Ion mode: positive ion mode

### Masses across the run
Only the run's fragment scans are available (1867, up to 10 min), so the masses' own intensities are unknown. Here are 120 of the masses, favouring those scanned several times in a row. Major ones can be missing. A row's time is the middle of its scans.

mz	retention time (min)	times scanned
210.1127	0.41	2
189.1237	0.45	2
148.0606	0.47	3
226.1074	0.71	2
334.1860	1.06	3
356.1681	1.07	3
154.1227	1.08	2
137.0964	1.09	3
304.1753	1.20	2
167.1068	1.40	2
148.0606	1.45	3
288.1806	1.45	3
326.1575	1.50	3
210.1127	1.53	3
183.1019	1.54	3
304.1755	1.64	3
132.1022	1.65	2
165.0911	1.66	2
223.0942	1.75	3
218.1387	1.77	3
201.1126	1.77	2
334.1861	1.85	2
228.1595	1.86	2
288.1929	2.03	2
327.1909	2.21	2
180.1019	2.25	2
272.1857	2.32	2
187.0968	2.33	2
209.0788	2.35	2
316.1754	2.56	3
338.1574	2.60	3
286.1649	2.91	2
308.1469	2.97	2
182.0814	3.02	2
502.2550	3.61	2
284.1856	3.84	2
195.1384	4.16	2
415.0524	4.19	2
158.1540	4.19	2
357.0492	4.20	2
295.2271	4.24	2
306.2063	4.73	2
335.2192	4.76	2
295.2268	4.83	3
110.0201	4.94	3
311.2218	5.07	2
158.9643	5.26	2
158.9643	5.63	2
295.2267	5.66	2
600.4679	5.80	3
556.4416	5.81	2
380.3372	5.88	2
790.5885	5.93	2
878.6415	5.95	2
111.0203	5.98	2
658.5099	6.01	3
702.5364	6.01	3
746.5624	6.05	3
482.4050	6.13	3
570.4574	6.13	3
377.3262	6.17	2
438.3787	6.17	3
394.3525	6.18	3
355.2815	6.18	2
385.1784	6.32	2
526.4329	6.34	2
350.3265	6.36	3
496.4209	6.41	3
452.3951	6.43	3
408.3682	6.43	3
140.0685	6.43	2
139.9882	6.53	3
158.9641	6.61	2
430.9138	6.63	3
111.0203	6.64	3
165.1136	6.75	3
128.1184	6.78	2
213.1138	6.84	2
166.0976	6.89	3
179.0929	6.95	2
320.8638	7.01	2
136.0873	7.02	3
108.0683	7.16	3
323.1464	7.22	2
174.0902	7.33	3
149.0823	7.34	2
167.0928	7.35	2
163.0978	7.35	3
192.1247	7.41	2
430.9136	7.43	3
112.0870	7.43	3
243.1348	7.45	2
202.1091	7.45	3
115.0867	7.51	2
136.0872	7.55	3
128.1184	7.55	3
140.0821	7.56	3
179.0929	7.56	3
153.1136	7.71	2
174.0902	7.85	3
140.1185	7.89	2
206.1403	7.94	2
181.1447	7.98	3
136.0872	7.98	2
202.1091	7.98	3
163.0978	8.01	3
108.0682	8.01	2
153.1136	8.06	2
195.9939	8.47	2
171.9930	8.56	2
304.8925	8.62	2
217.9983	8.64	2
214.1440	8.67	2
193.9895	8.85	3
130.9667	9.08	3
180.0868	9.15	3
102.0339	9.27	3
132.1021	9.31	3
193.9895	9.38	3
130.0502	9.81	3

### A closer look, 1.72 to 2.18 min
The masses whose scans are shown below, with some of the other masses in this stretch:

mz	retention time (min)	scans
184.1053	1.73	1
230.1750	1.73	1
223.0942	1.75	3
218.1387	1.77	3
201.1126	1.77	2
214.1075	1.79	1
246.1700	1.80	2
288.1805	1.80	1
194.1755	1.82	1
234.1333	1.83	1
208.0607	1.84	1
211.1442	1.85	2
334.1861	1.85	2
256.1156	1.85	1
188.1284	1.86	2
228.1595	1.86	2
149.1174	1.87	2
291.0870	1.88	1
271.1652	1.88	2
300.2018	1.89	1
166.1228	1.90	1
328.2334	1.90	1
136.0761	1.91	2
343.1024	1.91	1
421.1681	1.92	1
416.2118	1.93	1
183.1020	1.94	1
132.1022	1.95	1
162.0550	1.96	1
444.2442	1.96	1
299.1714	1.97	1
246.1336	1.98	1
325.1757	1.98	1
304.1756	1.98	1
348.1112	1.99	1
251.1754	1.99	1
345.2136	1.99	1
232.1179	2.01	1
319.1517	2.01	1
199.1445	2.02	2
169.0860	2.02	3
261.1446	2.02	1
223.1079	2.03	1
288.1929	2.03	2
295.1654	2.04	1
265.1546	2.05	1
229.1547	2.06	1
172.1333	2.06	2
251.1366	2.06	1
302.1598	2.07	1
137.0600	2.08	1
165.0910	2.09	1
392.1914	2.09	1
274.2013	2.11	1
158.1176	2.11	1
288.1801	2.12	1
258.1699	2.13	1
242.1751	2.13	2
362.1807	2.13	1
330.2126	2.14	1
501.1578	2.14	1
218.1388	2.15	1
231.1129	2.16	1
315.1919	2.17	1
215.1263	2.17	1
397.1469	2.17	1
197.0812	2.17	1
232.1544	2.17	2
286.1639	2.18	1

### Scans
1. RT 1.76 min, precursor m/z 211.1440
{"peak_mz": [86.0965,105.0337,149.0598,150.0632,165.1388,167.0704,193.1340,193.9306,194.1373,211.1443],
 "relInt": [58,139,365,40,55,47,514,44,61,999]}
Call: Composition C11H19N2O2+; not identified further.
Peak formulas, by exact mass: 211.1443 C11H19N2O2+ precursor; 193.1340 C11H17N2O+ loss of H2O; 165.1388 C10H17N2+ loss of CH2O2; 105.0337 C7H5O+; 86.0965 C5H12N+

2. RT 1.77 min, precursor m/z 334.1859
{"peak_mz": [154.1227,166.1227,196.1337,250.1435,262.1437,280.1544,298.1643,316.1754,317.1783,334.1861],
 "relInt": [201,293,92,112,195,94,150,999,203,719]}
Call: Ion C15H28NO7+, likely [M+H]+ of C15H27NO7; structure open.
Peak formulas, by exact mass: 334.1861 C15H28NO7+ precursor; 316.1754 C15H26NO6+ loss of H2O; 298.1643 C15H24NO5+ loss of 2 H2O; 280.1544 C15H22NO4+ loss of 3 H2O; 262.1437 C15H20NO3+; 250.1435 C14H20NO3+; 196.1337 C11H18NO2+; 166.1227 C10H16NO+; 154.1227 C9H16NO+

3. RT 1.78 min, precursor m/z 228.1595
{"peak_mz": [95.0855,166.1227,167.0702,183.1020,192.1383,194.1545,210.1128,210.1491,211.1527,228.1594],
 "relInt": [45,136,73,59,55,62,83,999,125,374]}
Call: Composition C12H22NO3+; not identified further.
Peak formulas, by exact mass: 228.1594 C12H22NO3+ precursor; 210.1491 C12H20NO2+ loss of H2O; 192.1383 C12H18NO+ loss of 2 H2O; 183.1020 C10H15O3+ loss of C2H7N; 166.1227 C10H16NO+ loss of C2H6O2; 95.0855 C7H11+

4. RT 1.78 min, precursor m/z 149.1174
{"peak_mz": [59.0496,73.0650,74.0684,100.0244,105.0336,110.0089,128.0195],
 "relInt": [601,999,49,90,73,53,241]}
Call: Ion C7H17O3+, likely [M+H]+ of C7H16O3; structure open.
Peak formulas, by exact mass: 73.0650 C4H9O+ loss of C3H8O2; 59.0496 C3H7O+ loss of C4H10O2

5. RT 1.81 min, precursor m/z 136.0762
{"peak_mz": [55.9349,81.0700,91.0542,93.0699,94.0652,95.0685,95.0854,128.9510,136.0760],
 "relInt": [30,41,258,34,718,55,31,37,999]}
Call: Composition C8H10NO+; not identified further.
Peak formulas, by exact mass: 136.0760 C8H10NO+ precursor; 94.0652 C6H8N+ loss of C2H2O; 93.0699 C7H9+ loss of HNCO; 91.0542 C7H7+ loss of CH3NO; 81.0700 C6H9+ loss of C2HNO

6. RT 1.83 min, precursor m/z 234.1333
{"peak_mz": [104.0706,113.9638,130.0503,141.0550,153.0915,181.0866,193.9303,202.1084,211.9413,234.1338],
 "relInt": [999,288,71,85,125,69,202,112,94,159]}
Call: Ion C10H20NO5+, likely [M+H]+ of C10H19NO5; structure open. Likely class: Carboxylic acids and derivatives.
Possible structures for C10H19NO5 [M+H]+ (probability): Methyl pantothenate, COC(=O)CCNC(=O)C(O)C(C)(C)CO: 49%; none of these: 51%
Peak formulas, by exact mass: 234.1338 C10H20NO5+ precursor; 202.1084 C9H16NO4+ loss of CH4O; 181.0866 C10H13O3+ loss of 2 H2O + NH3; 153.0915 C9H13O2+; 141.0550 C7H9O3+; 130.0503 C5H8NO3+; 104.0706 C4H10NO2+

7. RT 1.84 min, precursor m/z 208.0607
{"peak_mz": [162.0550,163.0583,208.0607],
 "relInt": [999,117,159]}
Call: Ion C10H10NO4+, likely [M+H]+ of C10H9NO4; structure open.
Peak formulas, by exact mass: 208.0607 C10H10NO4+ precursor; 162.0550 C9H8NO2+ loss of CH2O2

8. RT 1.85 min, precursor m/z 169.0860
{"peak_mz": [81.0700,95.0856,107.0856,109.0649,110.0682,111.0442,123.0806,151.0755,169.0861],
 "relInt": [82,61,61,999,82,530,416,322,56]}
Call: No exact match. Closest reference: 4-hydroxy-3-methylbenzoic acid, Cc1cc(C(=O)O)ccc1O ([M+H]+ 153.0546), shifted by +16.0313 (+CH4). Formula C9H12O3, [M+H]+. The scaffold is a hypothesis.
Peak formulas, by exact mass: 169.0861 C9H13O3+ precursor; 151.0755 C9H11O2+ loss of H2O; 123.0806 C8H11O+ loss of CH2O2; 111.0442 C6H7O2+ loss of C3H6O; 109.0649 C7H9O+ loss of C2H4O2; 107.0856 C8H11+ loss of CH2O3; 95.0856 C7H11+ loss of C2H2O3; 81.0700 C6H9+ loss of C3H4O3

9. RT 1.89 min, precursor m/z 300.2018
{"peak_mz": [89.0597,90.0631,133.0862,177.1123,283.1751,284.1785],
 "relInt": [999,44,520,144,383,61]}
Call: Hexaethylene glycol, OCCOCCOCCOCCOCCOCCO; C12H26O7, [M+NH4]+. No standard was run. Likely class: Organooxygen compounds.
Possible structures for C12H26O7 [M+NH4]+ (probability): Hexaethylene glycol, OCCOCCOCCOCCOCCOCCO: 94%; none of these: 6%
Peak formulas, by exact mass: 283.1751 C12H27O7+ loss of NH3; 133.0862 C6H13O3+ (piece *CCOCCOCCO); 89.0597 C4H9O2+ (piece *CCOCCO)

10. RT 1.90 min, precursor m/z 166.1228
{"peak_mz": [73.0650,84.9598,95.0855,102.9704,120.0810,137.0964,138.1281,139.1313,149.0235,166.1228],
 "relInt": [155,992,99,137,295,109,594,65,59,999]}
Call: Tentative composition C10H16NO+.
Possible structures for C10H17NO2 [M+H-H2O]+ (probability): 2-azaspiro[4.5]decane-4-carboxylic acid, O=C(O)C1CNCC12CCCCC2: 8%; 2-azaspiro[4.5]decane-3-carboxylic acid, O=C(O)C1CC2(CCCCC2)CN1: 4%; none of these: 88%
Peak formulas, by exact mass: 166.1228 C10H16NO+ precursor; 138.1281 C9H16N+ loss of CO; 137.0964 C9H13O+ loss of CH3N; 120.0810 C8H10N+ loss of C2H6O; 95.0855 C7H11+ loss of C3H5NO; 73.0650 C4H9O+ loss of C6H7N

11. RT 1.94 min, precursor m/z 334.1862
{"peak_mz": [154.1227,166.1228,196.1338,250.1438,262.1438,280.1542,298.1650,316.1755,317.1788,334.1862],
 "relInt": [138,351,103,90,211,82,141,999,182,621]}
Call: Ion C15H28NO7+, likely [M+H]+ of C15H27NO7; structure open.
Peak formulas, by exact mass: 334.1862 C15H28NO7+ precursor; 316.1755 C15H26NO6+ loss of H2O; 298.1650 C15H24NO5+ loss of 2 H2O; 280.1542 C15H22NO4+ loss of 3 H2O; 262.1438 C15H20NO3+; 250.1438 C14H20NO3+; 196.1338 C11H18NO2+; 166.1228 C10H16NO+; 154.1227 C9H16NO+

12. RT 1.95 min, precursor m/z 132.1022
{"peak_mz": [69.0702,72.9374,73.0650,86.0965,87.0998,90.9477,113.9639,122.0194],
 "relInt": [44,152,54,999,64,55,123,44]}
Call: Ion C6H14NO2+, likely [M+H]+ of C6H13NO2; structure open. Likely class: Carboxylic acids and derivatives.
Possible structures for C6H13NO2 [M+H]+ (probability): Leucine, CC(C)CC(N)C(=O)O: 11%; Isoleucine, CCC(C)C(N)C(=O)O: 11%; Norleucine, CCCCC(N)C(=O)O: 5%; none of these: 73%
Peak formulas, by exact mass: 86.0965 C5H12N+ loss of CH2O2; 73.0650 C4H9O+ loss of C2H5NO; 69.0702 C5H9+ loss of CH5NO2

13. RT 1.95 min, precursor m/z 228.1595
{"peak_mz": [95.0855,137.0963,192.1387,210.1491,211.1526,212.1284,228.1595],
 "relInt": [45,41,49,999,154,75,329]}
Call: Composition C12H22NO3+; not identified further.
Peak formulas, by exact mass: 228.1595 C12H22NO3+ precursor; 212.1284 C11H18NO3+ loss of CH4; 210.1491 C12H20NO2+ loss of H2O; 192.1387 C12H18NO+ loss of 2 H2O; 137.0963 C9H13O+ loss of C3H9NO2; 95.0855 C7H11+

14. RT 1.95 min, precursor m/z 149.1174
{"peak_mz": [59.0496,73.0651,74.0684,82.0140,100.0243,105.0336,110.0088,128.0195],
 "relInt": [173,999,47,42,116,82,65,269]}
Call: Ion C7H17O3+, likely [M+H]+ of C7H16O3; structure open. Likely class: Organooxygen compounds.
Peak formulas, by exact mass: 73.0651 C4H9O+ loss of C3H8O2; 59.0496 C3H7O+ loss of C4H10O2

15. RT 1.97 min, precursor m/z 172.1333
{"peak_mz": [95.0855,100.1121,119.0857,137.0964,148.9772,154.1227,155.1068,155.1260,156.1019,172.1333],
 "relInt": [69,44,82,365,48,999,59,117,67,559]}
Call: gabapentin, C9H17NO2, [M+H]+, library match (level 2). SMILES NCC1(CC(=O)O)CCCCC1.
Peak formulas, by exact mass: 172.1333 C9H18NO2+ precursor; 155.1068 C9H15O2+ loss of NH3; 154.1227 C9H16NO+ loss of H2O; 137.0964 C9H13O+ loss of H2O + NH3; 119.0857 C9H11+ loss of 2 H2O + NH3; 95.0855 C7H11+ loss of C2H7NO2

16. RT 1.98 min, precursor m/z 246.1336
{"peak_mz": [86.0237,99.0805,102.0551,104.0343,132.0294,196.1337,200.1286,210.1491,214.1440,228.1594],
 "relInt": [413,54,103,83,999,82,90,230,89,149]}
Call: Ion C11H20NO5+, likely [M+H]+ of C11H19NO5; structure open. Likely class: Carboxylic acids and derivatives.
Possible structures for C11H19NO5 [M+H]+ (probability): CCCCCC(=O)CC(NCC(=O)O)C(=O)O (in silico): 20%; none of these: 80%
Peak formulas, by exact mass: 200.1286 C10H18NO3+ loss of CH2O2; 132.0294 C4H6NO4+; 104.0343 C3H6NO3+; 102.0551 C4H8NO2+; 99.0805 C6H11O+; 86.0237 C3H4NO2+

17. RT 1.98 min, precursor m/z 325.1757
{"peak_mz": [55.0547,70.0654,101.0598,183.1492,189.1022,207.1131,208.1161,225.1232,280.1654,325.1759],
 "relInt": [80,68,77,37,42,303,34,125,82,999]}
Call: Tentative composition C16H25N2O5+.
Peak formulas, by exact mass: 325.1759 C16H25N2O5+ precursor; 225.1232 C11H17N2O3+; 207.1131 C11H15N2O2+; 189.1022 C11H13N2O+; 183.1492 C10H19N2O+; 101.0598 C5H9O2+; 70.0654 C4H8N+; 55.0547 C4H7+

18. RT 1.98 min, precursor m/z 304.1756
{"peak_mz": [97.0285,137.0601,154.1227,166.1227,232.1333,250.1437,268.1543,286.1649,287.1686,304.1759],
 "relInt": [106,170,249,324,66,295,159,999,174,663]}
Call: Ion C14H26NO6+, likely [M+H]+ of C14H25NO6; structure open.
Possible structures for C14H25NO6 [M+H]+ (probability): O=C(O)CC1(CNCC2(O)OCC(O)C2O)CCCCC1 (in silico): 14%; CC(C)CC1CC(=O)N(CC2(O)OCC(O)C(O)C2O)C1: 3%; none of these: 83%
Peak formulas, by exact mass: 304.1759 C14H26NO6+ precursor; 286.1649 C14H24NO5+ loss of H2O; 268.1543 C14H22NO4+ loss of 2 H2O; 250.1437 C14H20NO3+ loss of 3 H2O; 232.1333 C14H18NO2+; 166.1227 C10H16NO+; 154.1227 C9H16NO+; 137.0601 C8H9O2+; 97.0285 C5H5O2+

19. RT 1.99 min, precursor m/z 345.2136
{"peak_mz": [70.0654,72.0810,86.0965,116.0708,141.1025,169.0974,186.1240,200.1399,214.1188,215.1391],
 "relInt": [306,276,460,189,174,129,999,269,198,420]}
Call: Ion C15H29N4O5+, likely [M+H]+ of C15H28N4O5; structure open.
Peak formulas, by exact mass: 215.1391 C10H19N2O3+; 214.1188 C9H16N3O3+; 200.1399 C9H18N3O2+; 186.1240 C8H16N3O2+; 169.0974 C8H13N2O2+; 141.1025 C7H13N2O+; 116.0708 C5H10NO2+; 86.0965 C5H12N+; 72.0810 C4H10N+; 70.0654 C4H8N+

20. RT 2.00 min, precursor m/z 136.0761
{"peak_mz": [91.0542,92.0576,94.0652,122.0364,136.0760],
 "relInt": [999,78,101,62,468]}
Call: Composition C8H10NO+; not identified further. Likely class: Benzene and substituted derivatives. Possibly formed in the source.
Peak formulas, by exact mass: 136.0760 C8H10NO+ precursor; 94.0652 C6H8N+ loss of C2H2O; 91.0542 C7H7+ loss of CH3NO

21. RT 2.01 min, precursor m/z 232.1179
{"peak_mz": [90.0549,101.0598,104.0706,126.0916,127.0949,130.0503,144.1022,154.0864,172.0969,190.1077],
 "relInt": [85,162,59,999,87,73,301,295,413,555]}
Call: Ion C10H18NO5+, likely [M+H]+ of C10H17NO5; structure open.
Peak formulas, by exact mass: 190.1077 C8H16NO4+ loss of C2H2O; 172.0969 C8H14NO3+ loss of C2H4O2; 154.0864 C8H12NO2+ loss of C2H6O3; 144.1022 C7H14NO2+ loss of C3H4O3; 130.0503 C5H8NO3+; 126.0916 C7H12NO+; 104.0706 C4H10NO2+; 101.0598 C5H9O2+; 90.0549 C3H8NO2+

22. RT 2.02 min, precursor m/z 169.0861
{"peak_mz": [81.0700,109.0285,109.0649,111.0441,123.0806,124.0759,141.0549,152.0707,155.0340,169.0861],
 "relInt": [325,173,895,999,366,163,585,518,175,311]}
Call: Ion C9H13O3+, likely [M+H]+ of C9H12O3; structure open.
Peak formulas, by exact mass: 169.0861 C9H13O3+ precursor; 141.0549 C7H9O3+ loss of C2H4; 123.0806 C8H11O+ loss of CH2O2; 111.0441 C6H7O2+ loss of C3H6O; 109.0649 C7H9O+ loss of C2H4O2; 109.0285 C6H5O2+ loss of C3H8O; 81.0700 C6H9+ loss of C3H4O3

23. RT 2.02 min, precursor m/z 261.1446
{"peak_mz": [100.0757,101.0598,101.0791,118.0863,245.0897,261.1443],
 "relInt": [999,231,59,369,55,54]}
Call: Ion C11H21N2O5+, likely [M+H]+ of C11H20N2O5; structure open. Likely class: Carboxylic acids and derivatives.
Possible structures for C11H20N2O5 [M+H]+ (probability): 2-(5-aminopentanoylamino)hexanedioic acid, NCCCCC(=O)NC(CCCC(=O)O)C(=O)O: 16%; none of these: 84%
Peak formulas, by exact mass: 261.1443 C11H21N2O5+ precursor; 118.0863 C5H12NO2+; 101.0598 C5H9O2+; 100.0757 C5H10NO+

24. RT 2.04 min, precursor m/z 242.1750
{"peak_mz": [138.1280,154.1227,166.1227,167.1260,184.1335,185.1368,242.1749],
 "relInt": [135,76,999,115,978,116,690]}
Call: Ion C13H24NO3+, likely [M+H]+ of C13H23NO3; structure open.
Peak formulas, by exact mass: 242.1749 C13H24NO3+ precursor; 184.1335 C10H18NO2+ loss of C3H6O; 166.1227 C10H16NO+ loss of C3H8O2; 154.1227 C9H16NO+ loss of C4H8O2; 138.1280 C9H16N+

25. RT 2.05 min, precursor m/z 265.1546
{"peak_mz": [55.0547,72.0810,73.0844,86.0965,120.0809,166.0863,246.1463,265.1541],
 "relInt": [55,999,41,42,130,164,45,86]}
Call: C14H20N2O3, seen as [M+H]+. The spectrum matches Valylphenylalanine, c1(CC(NC(=O)C(N)C(C)C)C(=O)O)ccccc1 (MSI level 2).
Peak formulas, by exact mass: 265.1541 C14H21N2O3+ precursor; 166.0863 C9H12NO2+ (piece *NC(Cc1ccccc1)C(=O)O); 120.0809 C8H10N+ phenylalanine immonium; 86.0965 C5H12N+; 72.0810 C4H10N+ valine immonium; 55.0547 C4H7+

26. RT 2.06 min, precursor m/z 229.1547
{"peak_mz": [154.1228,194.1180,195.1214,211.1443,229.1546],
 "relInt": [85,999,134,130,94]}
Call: Composition C11H21N2O3+; not identified further.
Peak formulas, by exact mass: 229.1546 C11H21N2O3+ precursor; 211.1443 C11H19N2O2+ loss of H2O; 194.1180 C11H16NO2+ loss of H2O + NH3; 154.1228 C9H16NO+ loss of C2H5NO2

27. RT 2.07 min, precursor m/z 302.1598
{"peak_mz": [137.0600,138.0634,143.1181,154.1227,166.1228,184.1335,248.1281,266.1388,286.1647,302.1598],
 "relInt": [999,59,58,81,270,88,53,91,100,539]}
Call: Candidate ion formulas, none certain: C14H24NO6+ 0.72. Under C14H24NO6+: assigned product ions: 266.1388 C14H20NO4+, 248.1281 C14H18NO3+, 184.1335 C10H18NO2+, 166.1228 C10H16NO+, 154.1227 C9H16NO+, 137.0600 C8H9O2+. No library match.

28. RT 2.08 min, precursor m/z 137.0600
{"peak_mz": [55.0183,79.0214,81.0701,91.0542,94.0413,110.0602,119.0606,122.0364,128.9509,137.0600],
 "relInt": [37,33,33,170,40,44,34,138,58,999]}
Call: Composition C8H9O2+; not identified further.
Peak formulas, by exact mass: 137.0600 C8H9O2+ precursor; 122.0364 C7H6O2+•; 94.0413 C6H6O+•; 91.0542 C7H7+ loss of CH2O2; 81.0701 C6H9+ loss of C2O2; 55.0183 C3H3O+ loss of C5H6O

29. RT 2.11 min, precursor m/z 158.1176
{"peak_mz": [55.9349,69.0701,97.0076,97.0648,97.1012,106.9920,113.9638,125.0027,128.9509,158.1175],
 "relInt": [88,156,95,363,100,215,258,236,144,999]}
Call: Ion C8H16NO2+, likely [M+H]+ of C8H15NO2; structure open.

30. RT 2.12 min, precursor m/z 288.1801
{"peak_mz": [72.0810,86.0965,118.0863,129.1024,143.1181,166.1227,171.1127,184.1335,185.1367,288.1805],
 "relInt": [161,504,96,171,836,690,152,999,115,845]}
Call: Small ions: 166.1227 C10H16NO+, 143.1181 C7H15N2O+, 129.1024 C6H13N2O+, 118.0863 C5H12NO2+, 86.0965 C5H12N+, 72.0810 C4H10N+. Commonly read as 86.0965 (leucine or isoleucine immonium), though other structures fit. No formula scored well. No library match.

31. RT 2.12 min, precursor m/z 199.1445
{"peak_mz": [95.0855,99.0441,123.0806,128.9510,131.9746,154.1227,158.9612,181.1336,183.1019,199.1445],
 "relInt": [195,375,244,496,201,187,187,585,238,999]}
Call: Tentative composition C10H19N2O2+. This ion alone may not settle the call.
Peak formulas, by exact mass: 199.1445 C10H19N2O2+ precursor; 181.1336 C10H17N2O+ loss of H2O; 154.1227 C9H16NO+ loss of CH3NO; 123.0806 C8H11O+ loss of C2H8N2O; 99.0441 C5H7O2+; 95.0855 C7H11+

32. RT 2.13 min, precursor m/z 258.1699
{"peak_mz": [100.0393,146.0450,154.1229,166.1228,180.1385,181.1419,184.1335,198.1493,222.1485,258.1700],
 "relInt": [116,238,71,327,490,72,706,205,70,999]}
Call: Ion C13H24NO4+, likely [M+H]+ of C13H23NO4; structure open.
Peak formulas, by exact mass: 258.1700 C13H24NO4+ precursor; 222.1485 C13H20NO2+ loss of 2 H2O; 198.1493 C11H20NO2+ loss of C2H4O2; 184.1335 C10H18NO2+ loss of C3H6O2; 180.1385 C11H18NO+ loss of C2H6O3; 166.1228 C10H16NO+ loss of C3H8O3; 154.1229 C9H16NO+; 146.0450 C5H8NO4+; 100.0393 C4H6NO2+

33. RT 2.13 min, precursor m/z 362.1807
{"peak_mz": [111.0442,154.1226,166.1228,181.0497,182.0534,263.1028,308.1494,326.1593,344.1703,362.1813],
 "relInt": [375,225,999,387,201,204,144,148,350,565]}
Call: Ion C16H28NO8+, likely [M+H]+ of C16H27NO8; structure open.
Peak formulas, by exact mass: 362.1813 C16H28NO8+ precursor; 344.1703 C16H26NO7+ loss of H2O; 326.1593 C16H24NO6+ loss of 2 H2O; 308.1494 C16H22NO5+ loss of 3 H2O; 181.0497 C9H9O4+; 166.1228 C10H16NO+; 154.1226 C9H16NO+; 111.0442 C6H7O2+

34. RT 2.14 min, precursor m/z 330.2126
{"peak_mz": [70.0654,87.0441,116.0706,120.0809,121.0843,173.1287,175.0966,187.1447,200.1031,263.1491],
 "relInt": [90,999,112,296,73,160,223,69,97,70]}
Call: Small ions: 173.1287 C8H17N2O2+, 120.0809 C8H10N+, 116.0706 C5H10NO2+, 87.0441 C4H7O2+, 70.0654 C4H8N+. Commonly read as 120.0809 (phenylalanine immonium), though other structures fit. No formula scored well. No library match.

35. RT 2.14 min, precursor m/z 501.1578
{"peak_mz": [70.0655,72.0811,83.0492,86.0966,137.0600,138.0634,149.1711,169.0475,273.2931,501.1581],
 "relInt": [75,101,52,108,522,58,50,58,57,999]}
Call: Small ions: 137.0600 C8H9O2+, 86.0966 C5H12N+, 83.0492 C5H7O+, 72.0811 C4H10N+, 70.0655 C4H8N+. Commonly read as 86.0966 (leucine or isoleucine immonium), though other structures fit. No formula scored well. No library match.

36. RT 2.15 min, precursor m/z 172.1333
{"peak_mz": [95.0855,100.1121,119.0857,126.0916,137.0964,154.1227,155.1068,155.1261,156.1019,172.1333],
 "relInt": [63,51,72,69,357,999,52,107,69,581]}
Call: Formula C9H17NO2, ion [M+H]+. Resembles gabapentin (NCC1(CC(=O)O)CCCCC1) but not peak for peak; possibly an isomer.
Peak formulas, by exact mass: 172.1333 C9H18NO2+ precursor; 155.1068 C9H15O2+ loss of NH3; 154.1227 C9H16NO+ loss of H2O; 137.0964 C9H13O+ loss of H2O + NH3; 119.0857 C9H11+ loss of 2 H2O + NH3; 95.0855 C7H11+ loss of C2H7NO2

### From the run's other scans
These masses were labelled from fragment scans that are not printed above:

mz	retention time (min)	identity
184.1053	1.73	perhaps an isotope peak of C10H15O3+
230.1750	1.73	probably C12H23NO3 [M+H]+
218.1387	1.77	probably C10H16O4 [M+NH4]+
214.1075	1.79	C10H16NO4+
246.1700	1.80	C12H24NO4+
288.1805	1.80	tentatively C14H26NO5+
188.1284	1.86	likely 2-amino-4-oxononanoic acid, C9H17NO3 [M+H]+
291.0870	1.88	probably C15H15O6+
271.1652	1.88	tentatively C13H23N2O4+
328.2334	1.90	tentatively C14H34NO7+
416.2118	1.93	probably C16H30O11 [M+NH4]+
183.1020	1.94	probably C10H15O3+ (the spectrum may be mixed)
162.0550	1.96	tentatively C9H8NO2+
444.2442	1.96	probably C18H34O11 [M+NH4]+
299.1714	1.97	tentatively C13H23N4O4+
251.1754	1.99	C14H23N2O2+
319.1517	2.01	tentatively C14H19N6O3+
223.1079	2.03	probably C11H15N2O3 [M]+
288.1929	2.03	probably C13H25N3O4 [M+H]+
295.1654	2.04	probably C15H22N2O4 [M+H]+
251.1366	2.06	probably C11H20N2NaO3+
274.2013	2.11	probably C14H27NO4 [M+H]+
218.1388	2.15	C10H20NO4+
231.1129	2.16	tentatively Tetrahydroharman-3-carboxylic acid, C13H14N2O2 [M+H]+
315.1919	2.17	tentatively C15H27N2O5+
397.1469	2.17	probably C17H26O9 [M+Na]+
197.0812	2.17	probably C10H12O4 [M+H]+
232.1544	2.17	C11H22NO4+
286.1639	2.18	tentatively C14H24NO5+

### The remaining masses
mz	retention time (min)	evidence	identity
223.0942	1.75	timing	probably [M+Na]+ of the molecule that gives 218.1387 (C10H16O4)
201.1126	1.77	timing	probably [M+H]+ of the molecule that gives 218.1387 (C10H16O4)
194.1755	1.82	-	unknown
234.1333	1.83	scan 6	probably C10H19NO5 [M+H]+
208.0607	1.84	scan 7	probably C10H9NO4 [M+H]+
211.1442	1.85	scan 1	C11H19N2O2+
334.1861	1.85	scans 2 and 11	probably C15H27NO7 [M+H]+
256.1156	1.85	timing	probably [M+Na]+ of the molecule that gives 234.1333 (C10H19NO5)
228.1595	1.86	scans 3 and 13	C12H22NO3+
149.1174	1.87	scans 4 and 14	probably C7H16O3 [M+H]+
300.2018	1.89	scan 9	Hexaethylene glycol, C12H26O7 [M+NH4]+, usually a lab contaminant
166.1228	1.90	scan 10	tentatively C10H16NO+
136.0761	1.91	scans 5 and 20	C8H10NO+
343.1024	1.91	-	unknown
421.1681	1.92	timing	probably [M+Na]+ of the molecule that gives 416.2118 (C16H30O11)
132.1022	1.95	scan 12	probably C6H13NO2 [M+H]+
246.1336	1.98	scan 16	probably C11H19NO5 [M+H]+
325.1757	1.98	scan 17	tentatively C16H25N2O5+
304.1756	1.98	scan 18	probably C14H25NO6 [M+H]+
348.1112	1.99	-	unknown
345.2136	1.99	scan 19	probably C15H28N4O5 [M+H]+
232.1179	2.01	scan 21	probably C10H17NO5 [M+H]+
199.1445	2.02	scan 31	tentatively C10H19N2O2+
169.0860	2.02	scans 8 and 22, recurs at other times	probably C9H12O3 [M+H]+ (perhaps background, or a peak's tail)
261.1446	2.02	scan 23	probably C11H20N2O5 [M+H]+
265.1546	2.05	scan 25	putatively Valylphenylalanine, C14H20N2O3 [M+H]+
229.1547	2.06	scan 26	C11H21N2O3+
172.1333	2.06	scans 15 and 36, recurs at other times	putatively gabapentin, C9H17NO2 [M+H]+ (perhaps background, or a peak's tail)
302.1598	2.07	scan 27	unknown
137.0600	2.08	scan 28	C8H9O2+
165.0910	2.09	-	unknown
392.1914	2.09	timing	probably [M+NH4]+ of the molecule that gives 397.1469 (C17H26O9)
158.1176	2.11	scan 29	probably C8H15NO2 [M+H]+
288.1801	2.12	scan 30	unknown
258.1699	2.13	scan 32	probably C13H23NO4 [M+H]+
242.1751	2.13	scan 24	probably C13H23NO3 [M+H]+
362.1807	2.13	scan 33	probably C16H27NO8 [M+H]+
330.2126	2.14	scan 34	unknown
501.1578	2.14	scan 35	unknown
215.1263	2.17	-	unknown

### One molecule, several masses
- At 1.77 min, 3 masses probably come from one molecule, C10H16O4: 218.1387 [M+NH4]+, 201.1126 [M+H]+ and 223.0942 [M+Na]+.
- At 1.83 min, 2 masses probably come from one molecule, C10H19NO5: 234.1333 [M+H]+ and 256.1156 [M+Na]+.
- At 1.93 min, 2 masses probably come from one molecule, C16H30O11: 416.2118 [M+NH4]+ and 421.1681 [M+Na]+.
- At 2.17 min, 2 masses probably come from one molecule, C17H26O9: 397.1469 [M+Na]+ and 392.1914 [M+NH4]+.